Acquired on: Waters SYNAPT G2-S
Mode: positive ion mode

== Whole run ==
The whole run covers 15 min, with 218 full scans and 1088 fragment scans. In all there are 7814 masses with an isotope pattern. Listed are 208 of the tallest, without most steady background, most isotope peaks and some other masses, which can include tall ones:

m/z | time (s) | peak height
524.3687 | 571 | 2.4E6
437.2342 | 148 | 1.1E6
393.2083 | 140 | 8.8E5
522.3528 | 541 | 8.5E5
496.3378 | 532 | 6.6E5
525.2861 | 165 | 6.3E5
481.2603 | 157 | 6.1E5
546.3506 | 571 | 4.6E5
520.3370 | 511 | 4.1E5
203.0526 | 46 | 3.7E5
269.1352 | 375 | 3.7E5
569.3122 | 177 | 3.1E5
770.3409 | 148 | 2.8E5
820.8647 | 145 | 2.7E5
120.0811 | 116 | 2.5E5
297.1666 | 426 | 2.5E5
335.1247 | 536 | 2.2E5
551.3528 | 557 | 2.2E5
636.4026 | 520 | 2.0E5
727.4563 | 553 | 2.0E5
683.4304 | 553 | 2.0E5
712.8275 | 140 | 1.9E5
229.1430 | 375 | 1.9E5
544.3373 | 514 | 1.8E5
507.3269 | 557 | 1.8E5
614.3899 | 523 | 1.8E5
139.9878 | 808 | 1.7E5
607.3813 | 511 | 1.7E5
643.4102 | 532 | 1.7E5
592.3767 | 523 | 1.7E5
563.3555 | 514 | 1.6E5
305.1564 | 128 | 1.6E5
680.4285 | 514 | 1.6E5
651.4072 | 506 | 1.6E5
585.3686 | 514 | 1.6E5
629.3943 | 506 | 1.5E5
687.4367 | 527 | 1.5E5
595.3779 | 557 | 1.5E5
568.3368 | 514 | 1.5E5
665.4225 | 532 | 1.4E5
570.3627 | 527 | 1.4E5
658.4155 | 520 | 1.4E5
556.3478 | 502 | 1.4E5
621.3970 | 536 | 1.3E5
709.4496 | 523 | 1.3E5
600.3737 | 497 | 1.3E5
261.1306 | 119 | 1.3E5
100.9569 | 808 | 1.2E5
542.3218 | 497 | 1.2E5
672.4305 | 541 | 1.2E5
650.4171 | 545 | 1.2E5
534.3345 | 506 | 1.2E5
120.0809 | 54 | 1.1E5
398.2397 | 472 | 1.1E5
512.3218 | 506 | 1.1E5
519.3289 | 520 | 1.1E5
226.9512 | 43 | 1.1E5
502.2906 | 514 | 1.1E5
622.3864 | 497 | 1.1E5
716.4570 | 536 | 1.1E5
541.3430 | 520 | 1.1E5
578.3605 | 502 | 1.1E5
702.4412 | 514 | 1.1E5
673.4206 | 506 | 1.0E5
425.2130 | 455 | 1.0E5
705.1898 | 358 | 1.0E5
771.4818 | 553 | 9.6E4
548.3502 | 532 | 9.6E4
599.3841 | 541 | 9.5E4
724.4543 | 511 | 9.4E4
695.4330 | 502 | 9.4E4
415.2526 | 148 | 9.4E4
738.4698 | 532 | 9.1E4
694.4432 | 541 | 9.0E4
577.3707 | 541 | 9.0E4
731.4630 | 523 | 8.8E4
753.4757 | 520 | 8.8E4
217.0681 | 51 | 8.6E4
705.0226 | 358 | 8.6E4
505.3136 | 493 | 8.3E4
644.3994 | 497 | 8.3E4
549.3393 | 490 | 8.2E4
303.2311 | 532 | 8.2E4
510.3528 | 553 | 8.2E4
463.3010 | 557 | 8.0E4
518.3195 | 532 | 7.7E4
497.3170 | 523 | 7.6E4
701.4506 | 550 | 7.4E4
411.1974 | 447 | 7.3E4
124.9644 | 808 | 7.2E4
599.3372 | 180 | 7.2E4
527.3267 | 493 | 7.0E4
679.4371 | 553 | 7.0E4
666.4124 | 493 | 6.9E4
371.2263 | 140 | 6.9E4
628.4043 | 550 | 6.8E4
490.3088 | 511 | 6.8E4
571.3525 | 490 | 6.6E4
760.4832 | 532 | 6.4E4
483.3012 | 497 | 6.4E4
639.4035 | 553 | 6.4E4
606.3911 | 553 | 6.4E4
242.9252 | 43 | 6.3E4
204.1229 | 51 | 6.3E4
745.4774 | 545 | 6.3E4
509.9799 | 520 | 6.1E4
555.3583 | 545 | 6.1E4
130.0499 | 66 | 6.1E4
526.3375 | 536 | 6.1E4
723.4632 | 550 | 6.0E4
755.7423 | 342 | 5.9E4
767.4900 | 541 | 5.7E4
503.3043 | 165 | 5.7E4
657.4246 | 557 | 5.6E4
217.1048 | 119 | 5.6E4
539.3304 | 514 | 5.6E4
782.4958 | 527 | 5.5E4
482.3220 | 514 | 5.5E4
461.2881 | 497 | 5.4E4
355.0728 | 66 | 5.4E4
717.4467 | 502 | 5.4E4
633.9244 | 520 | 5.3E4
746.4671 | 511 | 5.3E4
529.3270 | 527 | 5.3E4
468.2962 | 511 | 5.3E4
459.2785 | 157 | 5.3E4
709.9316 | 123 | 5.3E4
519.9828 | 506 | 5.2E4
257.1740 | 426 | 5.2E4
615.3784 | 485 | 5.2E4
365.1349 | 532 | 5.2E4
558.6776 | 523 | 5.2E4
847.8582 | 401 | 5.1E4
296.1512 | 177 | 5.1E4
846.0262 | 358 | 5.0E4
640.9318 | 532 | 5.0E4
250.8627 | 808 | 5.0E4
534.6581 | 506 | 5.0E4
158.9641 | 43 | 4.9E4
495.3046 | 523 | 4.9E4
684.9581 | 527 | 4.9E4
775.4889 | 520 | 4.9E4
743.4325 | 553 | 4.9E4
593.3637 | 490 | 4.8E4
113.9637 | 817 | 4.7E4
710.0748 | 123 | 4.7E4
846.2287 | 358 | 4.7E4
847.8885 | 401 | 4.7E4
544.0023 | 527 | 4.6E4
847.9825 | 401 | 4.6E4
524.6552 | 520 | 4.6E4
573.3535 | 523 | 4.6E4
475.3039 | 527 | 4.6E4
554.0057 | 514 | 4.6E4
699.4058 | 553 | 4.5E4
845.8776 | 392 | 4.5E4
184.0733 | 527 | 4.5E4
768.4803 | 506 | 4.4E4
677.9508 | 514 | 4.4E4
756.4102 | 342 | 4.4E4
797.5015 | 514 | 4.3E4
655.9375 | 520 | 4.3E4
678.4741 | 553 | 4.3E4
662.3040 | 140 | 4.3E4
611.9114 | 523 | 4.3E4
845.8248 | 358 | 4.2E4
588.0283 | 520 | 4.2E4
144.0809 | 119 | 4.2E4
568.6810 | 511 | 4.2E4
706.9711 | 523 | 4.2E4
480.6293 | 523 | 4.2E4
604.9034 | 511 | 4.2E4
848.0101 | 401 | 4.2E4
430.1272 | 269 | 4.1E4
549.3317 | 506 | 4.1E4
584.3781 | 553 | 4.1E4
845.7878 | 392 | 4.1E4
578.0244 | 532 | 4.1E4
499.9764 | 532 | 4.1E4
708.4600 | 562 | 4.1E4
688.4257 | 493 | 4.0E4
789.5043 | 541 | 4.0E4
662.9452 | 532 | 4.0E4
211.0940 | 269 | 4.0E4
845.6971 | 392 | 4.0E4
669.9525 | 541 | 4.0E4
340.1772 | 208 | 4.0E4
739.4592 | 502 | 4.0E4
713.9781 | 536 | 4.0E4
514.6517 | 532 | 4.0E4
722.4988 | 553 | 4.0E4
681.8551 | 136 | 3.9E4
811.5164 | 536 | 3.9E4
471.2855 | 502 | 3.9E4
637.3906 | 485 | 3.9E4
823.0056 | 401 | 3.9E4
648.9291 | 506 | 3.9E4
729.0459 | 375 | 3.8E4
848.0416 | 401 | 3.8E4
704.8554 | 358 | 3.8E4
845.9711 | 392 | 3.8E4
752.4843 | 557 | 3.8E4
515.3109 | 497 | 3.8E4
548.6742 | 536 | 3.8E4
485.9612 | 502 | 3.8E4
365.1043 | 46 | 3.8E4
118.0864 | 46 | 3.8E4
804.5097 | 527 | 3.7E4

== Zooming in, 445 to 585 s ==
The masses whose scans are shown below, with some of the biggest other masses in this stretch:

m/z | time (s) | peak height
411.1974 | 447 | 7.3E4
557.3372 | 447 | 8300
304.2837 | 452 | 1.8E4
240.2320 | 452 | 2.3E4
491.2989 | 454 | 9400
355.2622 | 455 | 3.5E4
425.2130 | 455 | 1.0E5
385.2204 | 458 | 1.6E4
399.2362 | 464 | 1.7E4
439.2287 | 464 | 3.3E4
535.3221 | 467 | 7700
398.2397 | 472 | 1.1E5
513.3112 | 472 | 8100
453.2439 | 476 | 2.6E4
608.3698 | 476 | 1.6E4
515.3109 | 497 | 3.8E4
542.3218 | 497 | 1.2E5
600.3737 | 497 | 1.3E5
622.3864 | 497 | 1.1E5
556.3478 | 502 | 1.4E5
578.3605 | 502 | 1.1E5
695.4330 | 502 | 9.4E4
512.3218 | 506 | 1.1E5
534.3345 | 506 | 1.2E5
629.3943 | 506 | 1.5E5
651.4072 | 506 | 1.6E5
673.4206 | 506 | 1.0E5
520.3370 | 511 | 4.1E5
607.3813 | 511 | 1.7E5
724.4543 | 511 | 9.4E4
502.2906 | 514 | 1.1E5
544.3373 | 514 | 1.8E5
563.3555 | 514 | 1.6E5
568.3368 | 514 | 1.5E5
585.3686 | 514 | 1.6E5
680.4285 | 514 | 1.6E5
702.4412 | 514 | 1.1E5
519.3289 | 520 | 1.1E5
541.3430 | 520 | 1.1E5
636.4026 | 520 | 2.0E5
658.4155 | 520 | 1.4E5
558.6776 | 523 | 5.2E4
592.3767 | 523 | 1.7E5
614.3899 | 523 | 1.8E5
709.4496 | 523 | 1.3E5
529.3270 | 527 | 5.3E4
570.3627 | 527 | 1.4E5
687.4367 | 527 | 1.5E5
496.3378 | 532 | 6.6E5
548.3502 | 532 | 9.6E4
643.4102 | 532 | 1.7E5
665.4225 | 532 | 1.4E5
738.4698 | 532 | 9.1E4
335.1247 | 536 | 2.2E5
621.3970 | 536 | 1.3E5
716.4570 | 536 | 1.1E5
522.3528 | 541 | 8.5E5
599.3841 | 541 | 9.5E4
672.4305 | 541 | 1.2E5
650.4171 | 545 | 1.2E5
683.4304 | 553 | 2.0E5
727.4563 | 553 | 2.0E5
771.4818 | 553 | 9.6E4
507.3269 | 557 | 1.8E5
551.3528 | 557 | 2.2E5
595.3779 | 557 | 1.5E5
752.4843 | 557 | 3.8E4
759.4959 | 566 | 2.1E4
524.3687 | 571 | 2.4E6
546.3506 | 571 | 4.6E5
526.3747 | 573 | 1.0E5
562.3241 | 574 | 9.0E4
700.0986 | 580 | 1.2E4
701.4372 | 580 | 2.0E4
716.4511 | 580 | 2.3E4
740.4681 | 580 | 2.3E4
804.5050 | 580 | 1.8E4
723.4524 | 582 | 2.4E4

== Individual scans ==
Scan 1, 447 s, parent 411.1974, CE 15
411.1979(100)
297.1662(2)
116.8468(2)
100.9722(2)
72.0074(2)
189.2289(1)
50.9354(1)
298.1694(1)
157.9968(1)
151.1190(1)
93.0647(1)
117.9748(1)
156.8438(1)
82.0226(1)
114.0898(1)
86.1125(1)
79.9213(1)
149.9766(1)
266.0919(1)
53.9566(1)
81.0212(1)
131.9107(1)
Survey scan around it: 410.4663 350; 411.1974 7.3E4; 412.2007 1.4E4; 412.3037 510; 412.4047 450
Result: No formula scored well. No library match.

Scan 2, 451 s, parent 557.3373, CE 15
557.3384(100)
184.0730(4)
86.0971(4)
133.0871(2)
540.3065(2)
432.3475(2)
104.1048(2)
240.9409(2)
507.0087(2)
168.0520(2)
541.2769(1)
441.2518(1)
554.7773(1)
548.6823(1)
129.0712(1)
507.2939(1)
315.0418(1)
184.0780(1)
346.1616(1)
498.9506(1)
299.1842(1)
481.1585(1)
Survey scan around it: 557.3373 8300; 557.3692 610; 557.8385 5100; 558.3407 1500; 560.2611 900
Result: No formula scored well. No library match. The spectrum may be mixed.

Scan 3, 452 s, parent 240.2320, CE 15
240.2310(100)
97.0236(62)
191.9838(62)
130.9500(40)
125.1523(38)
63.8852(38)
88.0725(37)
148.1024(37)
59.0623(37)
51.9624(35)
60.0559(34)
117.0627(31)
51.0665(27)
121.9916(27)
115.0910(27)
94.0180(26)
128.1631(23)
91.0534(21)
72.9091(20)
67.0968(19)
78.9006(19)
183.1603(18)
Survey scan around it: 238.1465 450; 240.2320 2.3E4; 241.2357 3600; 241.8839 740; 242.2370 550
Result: Ion formula probably C15H30NO+. Possibly formed in the source. Much of the strong signal is not assigned to this ion.

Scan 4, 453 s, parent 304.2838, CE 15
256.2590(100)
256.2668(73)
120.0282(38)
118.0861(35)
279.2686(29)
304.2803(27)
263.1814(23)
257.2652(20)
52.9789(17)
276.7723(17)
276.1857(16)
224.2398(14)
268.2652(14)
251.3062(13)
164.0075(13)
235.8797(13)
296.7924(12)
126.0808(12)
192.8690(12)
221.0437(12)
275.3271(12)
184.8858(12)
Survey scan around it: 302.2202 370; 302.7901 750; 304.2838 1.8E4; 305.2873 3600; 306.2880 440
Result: The ion is C17H38NO3+. This scan alone may not settle the call. Much of the strong signal is not assigned to this ion.

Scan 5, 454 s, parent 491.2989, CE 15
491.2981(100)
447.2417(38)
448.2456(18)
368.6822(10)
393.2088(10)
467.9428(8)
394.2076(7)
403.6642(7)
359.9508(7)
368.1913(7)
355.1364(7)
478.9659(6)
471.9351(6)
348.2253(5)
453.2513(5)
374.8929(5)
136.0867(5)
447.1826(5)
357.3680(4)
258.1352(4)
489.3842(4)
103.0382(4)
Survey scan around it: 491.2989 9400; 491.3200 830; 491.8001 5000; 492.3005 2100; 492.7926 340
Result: No formula scored well. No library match.

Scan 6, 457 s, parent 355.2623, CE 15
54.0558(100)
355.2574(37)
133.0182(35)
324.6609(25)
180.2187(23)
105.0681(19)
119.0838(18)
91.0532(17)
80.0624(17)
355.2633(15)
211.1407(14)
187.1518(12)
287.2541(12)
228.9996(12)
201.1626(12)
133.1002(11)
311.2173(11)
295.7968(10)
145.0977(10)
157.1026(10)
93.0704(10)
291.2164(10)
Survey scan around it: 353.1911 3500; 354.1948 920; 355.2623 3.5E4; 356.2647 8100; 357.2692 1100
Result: Ion formula probably C24H35O2+. Much of the strong signal is not assigned to this ion.

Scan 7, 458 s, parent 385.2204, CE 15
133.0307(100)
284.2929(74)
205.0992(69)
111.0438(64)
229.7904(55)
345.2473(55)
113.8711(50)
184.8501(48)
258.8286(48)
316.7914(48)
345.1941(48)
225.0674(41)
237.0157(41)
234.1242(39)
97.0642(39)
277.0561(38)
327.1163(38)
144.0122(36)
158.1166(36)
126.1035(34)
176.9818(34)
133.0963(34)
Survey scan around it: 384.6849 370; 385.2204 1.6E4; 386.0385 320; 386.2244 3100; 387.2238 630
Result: Ion formula probably C20H33O7+. Much of the strong signal is not assigned to this ion.

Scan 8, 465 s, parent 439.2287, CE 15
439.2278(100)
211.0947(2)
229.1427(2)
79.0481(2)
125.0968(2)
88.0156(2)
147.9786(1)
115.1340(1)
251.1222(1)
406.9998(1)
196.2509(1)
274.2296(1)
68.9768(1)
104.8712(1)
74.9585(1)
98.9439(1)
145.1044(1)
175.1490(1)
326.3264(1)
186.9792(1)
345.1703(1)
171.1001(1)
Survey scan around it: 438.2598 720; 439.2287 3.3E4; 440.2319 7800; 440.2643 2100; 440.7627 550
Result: Ion formula probably C21H36NaO8+.

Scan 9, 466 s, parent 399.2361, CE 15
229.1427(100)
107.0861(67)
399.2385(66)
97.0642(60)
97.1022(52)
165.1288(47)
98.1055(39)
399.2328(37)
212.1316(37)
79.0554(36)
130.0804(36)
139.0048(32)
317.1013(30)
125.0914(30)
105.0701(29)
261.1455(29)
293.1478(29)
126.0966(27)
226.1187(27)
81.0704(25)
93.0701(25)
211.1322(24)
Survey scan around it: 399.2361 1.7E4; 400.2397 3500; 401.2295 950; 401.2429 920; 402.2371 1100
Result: No formula scored well. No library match.

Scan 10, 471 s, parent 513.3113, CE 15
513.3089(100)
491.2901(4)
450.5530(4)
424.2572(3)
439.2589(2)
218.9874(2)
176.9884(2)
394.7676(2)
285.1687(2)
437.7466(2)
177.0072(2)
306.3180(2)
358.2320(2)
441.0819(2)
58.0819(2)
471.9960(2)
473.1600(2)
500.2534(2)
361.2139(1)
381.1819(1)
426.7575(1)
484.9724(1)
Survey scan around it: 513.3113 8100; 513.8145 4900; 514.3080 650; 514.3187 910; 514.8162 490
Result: Likely multiply charged ion. This ion alone may not settle the call. (p = 0.90) The spectrum may be mixed.

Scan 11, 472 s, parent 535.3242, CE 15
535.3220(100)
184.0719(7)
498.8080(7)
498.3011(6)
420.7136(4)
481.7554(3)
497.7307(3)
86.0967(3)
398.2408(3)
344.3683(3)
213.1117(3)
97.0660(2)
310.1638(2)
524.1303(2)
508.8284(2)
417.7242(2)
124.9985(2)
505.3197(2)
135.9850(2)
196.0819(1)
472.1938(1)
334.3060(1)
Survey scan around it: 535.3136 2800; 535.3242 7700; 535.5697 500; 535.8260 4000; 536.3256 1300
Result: No formula scored well. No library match. The spectrum may be mixed.

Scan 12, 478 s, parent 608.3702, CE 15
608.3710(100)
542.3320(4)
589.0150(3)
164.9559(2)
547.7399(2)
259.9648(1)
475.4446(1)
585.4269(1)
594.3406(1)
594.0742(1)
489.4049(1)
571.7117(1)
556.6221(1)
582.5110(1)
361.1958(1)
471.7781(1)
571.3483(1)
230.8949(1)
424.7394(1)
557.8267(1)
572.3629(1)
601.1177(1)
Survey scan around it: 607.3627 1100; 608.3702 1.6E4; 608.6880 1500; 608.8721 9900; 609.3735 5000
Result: Likely multiply charged ion. This ion alone may not settle the call. (p = 0.90) The spectrum may be mixed.

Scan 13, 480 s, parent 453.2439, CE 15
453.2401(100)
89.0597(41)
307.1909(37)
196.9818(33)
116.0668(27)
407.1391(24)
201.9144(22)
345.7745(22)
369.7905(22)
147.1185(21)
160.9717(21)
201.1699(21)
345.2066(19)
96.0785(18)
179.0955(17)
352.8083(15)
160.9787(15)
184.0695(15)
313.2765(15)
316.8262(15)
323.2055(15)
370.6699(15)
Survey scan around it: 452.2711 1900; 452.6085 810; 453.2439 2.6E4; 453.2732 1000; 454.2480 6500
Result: No formula scored well. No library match.

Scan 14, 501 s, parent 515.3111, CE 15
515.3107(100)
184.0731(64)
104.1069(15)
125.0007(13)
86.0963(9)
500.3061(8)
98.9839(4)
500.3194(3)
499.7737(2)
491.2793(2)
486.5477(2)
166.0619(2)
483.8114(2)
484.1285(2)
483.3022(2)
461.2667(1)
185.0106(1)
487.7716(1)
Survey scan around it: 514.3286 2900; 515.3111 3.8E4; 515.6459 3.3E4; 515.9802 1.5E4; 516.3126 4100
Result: Likely multiply charged ion. This ion alone may not settle the call. (p = 0.90) The spectrum may be mixed.

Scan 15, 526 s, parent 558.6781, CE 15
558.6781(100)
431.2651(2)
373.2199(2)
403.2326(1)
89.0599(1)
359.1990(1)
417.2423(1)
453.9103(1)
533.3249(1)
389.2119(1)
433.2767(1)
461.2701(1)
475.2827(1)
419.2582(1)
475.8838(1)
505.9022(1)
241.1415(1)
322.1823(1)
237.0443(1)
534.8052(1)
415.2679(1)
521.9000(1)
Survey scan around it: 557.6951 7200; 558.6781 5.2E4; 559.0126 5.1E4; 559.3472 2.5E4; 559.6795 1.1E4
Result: Likely multiply charged ion. This ion alone may not settle the call. (p = 0.90) The spectrum may be mixed.

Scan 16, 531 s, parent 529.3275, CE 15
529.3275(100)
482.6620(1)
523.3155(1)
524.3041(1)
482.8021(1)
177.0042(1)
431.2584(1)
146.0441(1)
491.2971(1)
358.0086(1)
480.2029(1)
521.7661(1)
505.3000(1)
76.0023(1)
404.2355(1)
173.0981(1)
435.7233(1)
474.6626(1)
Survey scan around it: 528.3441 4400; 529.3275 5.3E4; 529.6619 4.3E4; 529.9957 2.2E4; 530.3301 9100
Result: Ion formula probably C28H50O7P+. This ion alone may not settle the call. The spectrum may be mixed.

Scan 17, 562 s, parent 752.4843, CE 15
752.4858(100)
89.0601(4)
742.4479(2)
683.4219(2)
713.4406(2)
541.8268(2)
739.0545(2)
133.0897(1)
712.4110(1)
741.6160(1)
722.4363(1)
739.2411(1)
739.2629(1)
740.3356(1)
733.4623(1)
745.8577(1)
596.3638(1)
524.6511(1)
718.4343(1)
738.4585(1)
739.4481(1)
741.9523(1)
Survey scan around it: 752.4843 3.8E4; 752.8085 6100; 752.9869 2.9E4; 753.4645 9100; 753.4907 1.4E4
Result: Likely multiply charged ion. This ion alone may not settle the call. (p = 0.90) The spectrum may be mixed.

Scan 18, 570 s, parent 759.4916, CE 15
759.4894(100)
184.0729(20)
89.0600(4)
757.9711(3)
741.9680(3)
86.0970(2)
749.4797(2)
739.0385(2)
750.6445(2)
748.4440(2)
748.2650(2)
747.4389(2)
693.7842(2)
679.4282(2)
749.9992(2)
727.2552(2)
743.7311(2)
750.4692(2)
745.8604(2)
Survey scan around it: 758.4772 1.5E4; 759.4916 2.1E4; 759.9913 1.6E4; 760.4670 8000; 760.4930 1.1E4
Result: No formula scored well. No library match. The spectrum may be mixed.

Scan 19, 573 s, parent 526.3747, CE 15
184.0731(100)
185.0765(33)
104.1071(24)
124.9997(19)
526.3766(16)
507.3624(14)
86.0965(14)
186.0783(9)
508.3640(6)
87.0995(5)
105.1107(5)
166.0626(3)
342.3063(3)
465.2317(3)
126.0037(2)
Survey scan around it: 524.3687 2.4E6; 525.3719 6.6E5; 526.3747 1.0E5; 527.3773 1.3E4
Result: Ion formula probably C26H55NO7P+. What was isolated is the M+2 isotope of that ion. (p = 0.81)

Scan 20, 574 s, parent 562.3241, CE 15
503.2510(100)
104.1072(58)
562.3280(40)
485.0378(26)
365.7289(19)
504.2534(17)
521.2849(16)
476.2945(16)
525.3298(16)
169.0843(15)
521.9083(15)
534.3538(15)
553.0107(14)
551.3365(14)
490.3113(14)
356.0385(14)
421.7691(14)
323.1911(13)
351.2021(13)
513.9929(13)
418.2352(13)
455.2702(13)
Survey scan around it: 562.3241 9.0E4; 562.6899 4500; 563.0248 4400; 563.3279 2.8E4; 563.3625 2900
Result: Ion formula probably C26H54KNO7P+. This scan alone may not settle the call.

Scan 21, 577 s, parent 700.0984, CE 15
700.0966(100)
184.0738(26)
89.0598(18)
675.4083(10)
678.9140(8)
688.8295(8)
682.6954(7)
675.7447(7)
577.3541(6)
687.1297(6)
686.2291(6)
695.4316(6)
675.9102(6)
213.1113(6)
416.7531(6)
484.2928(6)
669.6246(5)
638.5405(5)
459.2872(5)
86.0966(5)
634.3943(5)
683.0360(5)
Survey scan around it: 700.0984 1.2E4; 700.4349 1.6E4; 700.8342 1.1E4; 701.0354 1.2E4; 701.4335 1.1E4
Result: No formula scored well. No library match. The spectrum may be mixed.

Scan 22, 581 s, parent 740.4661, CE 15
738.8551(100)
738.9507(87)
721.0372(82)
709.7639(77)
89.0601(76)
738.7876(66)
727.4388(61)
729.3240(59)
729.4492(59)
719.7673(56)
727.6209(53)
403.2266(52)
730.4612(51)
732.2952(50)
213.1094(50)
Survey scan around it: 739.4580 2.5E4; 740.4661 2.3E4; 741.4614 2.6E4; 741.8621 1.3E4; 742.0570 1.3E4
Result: Likely multiply charged ion. This ion alone may not settle the call. (p = 0.90) The spectrum may be mixed.

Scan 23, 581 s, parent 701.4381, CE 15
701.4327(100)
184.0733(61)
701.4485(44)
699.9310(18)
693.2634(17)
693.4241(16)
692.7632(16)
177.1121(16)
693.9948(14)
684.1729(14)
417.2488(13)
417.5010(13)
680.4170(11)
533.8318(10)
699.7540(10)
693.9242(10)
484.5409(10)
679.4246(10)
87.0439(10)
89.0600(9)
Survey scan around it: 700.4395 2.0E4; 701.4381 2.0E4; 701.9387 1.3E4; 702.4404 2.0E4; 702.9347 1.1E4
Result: Likely multiply charged ion. This ion alone may not settle the call. (p = 0.90) The spectrum may be mixed.

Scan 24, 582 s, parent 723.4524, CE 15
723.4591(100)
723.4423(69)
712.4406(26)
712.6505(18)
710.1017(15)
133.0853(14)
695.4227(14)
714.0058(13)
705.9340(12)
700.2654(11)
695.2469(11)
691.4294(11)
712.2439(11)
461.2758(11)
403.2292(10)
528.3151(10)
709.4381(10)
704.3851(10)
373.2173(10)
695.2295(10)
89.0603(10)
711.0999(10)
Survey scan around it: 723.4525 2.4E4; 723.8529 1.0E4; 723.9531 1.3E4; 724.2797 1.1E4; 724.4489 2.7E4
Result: Likely multiply charged ion. This ion alone may not settle the call. (p = 0.90) The spectrum may be mixed.

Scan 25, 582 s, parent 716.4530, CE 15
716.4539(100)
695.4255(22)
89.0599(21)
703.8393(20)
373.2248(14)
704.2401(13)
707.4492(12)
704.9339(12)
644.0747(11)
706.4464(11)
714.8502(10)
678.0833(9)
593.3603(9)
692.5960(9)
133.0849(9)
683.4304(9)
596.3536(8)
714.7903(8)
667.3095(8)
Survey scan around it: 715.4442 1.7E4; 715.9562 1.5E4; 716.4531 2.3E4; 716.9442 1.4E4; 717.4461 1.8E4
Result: Likely multiply charged ion. This ion alone may not settle the call. (p = 0.90) The spectrum may be mixed.

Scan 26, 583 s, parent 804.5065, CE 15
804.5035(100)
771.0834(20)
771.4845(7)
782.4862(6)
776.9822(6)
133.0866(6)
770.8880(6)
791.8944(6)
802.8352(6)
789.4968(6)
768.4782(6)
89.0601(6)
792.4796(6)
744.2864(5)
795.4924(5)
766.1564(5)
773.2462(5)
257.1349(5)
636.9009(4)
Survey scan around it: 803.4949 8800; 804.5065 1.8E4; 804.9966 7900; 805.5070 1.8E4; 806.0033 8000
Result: No formula scored well. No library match. The spectrum may be mixed.

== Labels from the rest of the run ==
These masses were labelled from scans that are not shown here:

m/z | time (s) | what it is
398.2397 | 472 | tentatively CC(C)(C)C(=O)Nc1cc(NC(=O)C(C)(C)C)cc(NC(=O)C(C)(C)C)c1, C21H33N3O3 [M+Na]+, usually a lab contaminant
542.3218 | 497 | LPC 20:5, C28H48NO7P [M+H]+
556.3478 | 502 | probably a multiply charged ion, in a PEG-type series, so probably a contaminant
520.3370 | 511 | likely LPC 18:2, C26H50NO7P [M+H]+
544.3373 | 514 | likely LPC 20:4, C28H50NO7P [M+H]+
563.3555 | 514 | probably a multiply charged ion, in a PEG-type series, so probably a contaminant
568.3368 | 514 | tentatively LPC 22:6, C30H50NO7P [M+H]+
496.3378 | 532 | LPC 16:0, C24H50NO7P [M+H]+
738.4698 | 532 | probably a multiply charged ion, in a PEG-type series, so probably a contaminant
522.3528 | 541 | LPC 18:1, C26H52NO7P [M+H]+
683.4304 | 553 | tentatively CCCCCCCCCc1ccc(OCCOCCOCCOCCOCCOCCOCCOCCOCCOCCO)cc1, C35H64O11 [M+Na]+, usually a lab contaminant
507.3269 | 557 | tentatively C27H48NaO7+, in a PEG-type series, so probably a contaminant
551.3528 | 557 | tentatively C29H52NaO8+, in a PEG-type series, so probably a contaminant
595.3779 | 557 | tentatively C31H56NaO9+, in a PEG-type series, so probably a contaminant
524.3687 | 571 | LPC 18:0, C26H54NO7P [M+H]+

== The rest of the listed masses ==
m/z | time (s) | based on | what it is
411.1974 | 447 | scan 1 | not assigned
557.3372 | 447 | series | probably an ethoxylated polymer, one of a series 44.026 Da apart in neutral mass
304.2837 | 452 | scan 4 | probably C17H38NO3+ (the spectrum may be mixed)
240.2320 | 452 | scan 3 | tentatively C15H30NO+ (the spectrum may be mixed)
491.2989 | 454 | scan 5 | not assigned
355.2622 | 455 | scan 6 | tentatively C24H35O2+ (the spectrum may be mixed)
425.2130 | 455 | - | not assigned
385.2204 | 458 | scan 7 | tentatively C20H33O7+ (the spectrum may be mixed)
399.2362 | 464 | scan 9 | not assigned
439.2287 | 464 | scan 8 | tentatively C21H36NaO8+
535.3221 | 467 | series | probably an ethoxylated polymer, one of a series 44.026 Da apart in neutral mass
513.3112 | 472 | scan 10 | probably a multiply charged ion, in a PEG-type series, so probably a contaminant
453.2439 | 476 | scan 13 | not assigned
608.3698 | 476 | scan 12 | probably a multiply charged ion
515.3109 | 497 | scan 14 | probably a multiply charged ion, in a PEG-type series, so probably a contaminant
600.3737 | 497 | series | probably an ethoxylated polymer, one of a series 44.026 Da apart in neutral mass
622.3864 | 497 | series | probably an ethoxylated polymer, one of a series 44.026 Da apart in neutral mass
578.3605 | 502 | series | probably an ethoxylated polymer, one of a series 44.026 Da apart in neutral mass
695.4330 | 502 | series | probably an ethoxylated polymer, one of a series 44.026 Da apart in neutral mass
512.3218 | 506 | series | probably an ethoxylated polymer, one of a series 44.026 Da apart in neutral mass
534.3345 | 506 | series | probably an ethoxylated polymer, one of a series 44.026 Da apart in neutral mass
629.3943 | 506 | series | probably an ethoxylated polymer, one of a series 44.026 Da apart in neutral mass
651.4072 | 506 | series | probably an ethoxylated polymer, one of a series 44.026 Da apart in neutral mass
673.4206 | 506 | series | probably an ethoxylated polymer, one of a series 44.026 Da apart in neutral mass
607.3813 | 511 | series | probably an ethoxylated polymer, one of a series 44.026 Da apart in neutral mass
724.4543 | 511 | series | probably an ethoxylated polymer, one of a series 44.026 Da apart in neutral mass
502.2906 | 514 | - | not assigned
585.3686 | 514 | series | probably an ethoxylated polymer, one of a series 44.026 Da apart in neutral mass
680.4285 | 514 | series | probably an ethoxylated polymer, one of a series 44.026 Da apart in neutral mass
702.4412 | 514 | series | probably an ethoxylated polymer, one of a series 44.026 Da apart in neutral mass
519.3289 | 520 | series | probably an ethoxylated polymer, one of a series 44.026 Da apart in neutral mass
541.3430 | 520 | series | probably an ethoxylated polymer, one of a series 44.026 Da apart in neutral mass
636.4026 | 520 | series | probably an ethoxylated polymer, one of a series 44.026 Da apart in neutral mass
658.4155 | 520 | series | probably an ethoxylated polymer, one of a series 44.026 Da apart in neutral mass
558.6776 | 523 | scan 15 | probably a multiply charged ion, in a PEG-type series, so probably a contaminant
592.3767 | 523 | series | probably an ethoxylated polymer, one of a series 44.026 Da apart in neutral mass
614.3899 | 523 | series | probably an ethoxylated polymer, one of a series 44.026 Da apart in neutral mass
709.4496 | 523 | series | probably an ethoxylated polymer, one of a series 44.026 Da apart in neutral mass
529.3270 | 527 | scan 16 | tentatively C28H50O7P+ (the spectrum may be mixed), in a PEG-type series, so probably a contaminant
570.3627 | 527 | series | probably an ethoxylated polymer, one of a series 44.026 Da apart in neutral mass
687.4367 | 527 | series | probably an ethoxylated polymer, one of a series 44.026 Da apart in neutral mass
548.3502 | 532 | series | probably an ethoxylated polymer, one of a series 44.026 Da apart in neutral mass
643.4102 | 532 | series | probably an ethoxylated polymer, one of a series 44.026 Da apart in neutral mass
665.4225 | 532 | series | probably an ethoxylated polymer, one of a series 44.026 Da apart in neutral mass
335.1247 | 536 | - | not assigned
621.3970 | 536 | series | probably an ethoxylated polymer, one of a series 44.026 Da apart in neutral mass
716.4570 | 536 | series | probably an ethoxylated polymer, one of a series 44.026 Da apart in neutral mass
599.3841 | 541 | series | probably an ethoxylated polymer, one of a series 44.026 Da apart in neutral mass
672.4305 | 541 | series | probably an ethoxylated polymer, one of a series 44.026 Da apart in neutral mass
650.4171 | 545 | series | probably an ethoxylated polymer, one of a series 44.026 Da apart in neutral mass
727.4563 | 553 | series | probably an ethoxylated polymer, one of a series 44.026 Da apart in neutral mass
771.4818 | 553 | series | probably an ethoxylated polymer, one of a series 44.026 Da apart in neutral mass
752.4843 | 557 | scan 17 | probably a multiply charged ion, in a PEG-type series, so probably a contaminant
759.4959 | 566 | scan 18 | not assigned
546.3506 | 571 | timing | probably [M+Na]+ of the molecule that gives 524.3687 (LPC 18:0)
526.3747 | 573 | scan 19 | perhaps an isotope peak of C26H55NO7P+
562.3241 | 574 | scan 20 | tentatively C26H54KNO7P+
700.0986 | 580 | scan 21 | not assigned
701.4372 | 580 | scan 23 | probably a multiply charged ion
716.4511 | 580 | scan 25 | probably a multiply charged ion
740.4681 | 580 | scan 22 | probably a multiply charged ion
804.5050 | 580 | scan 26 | not assigned
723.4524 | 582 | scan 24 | probably a multiply charged ion

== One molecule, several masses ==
- At 571 s, 2 masses probably come from one molecule, LPC 18:0 (C26H54NO7P): 524.3687 [M+H]+ and 546.3506 [M+Na]+.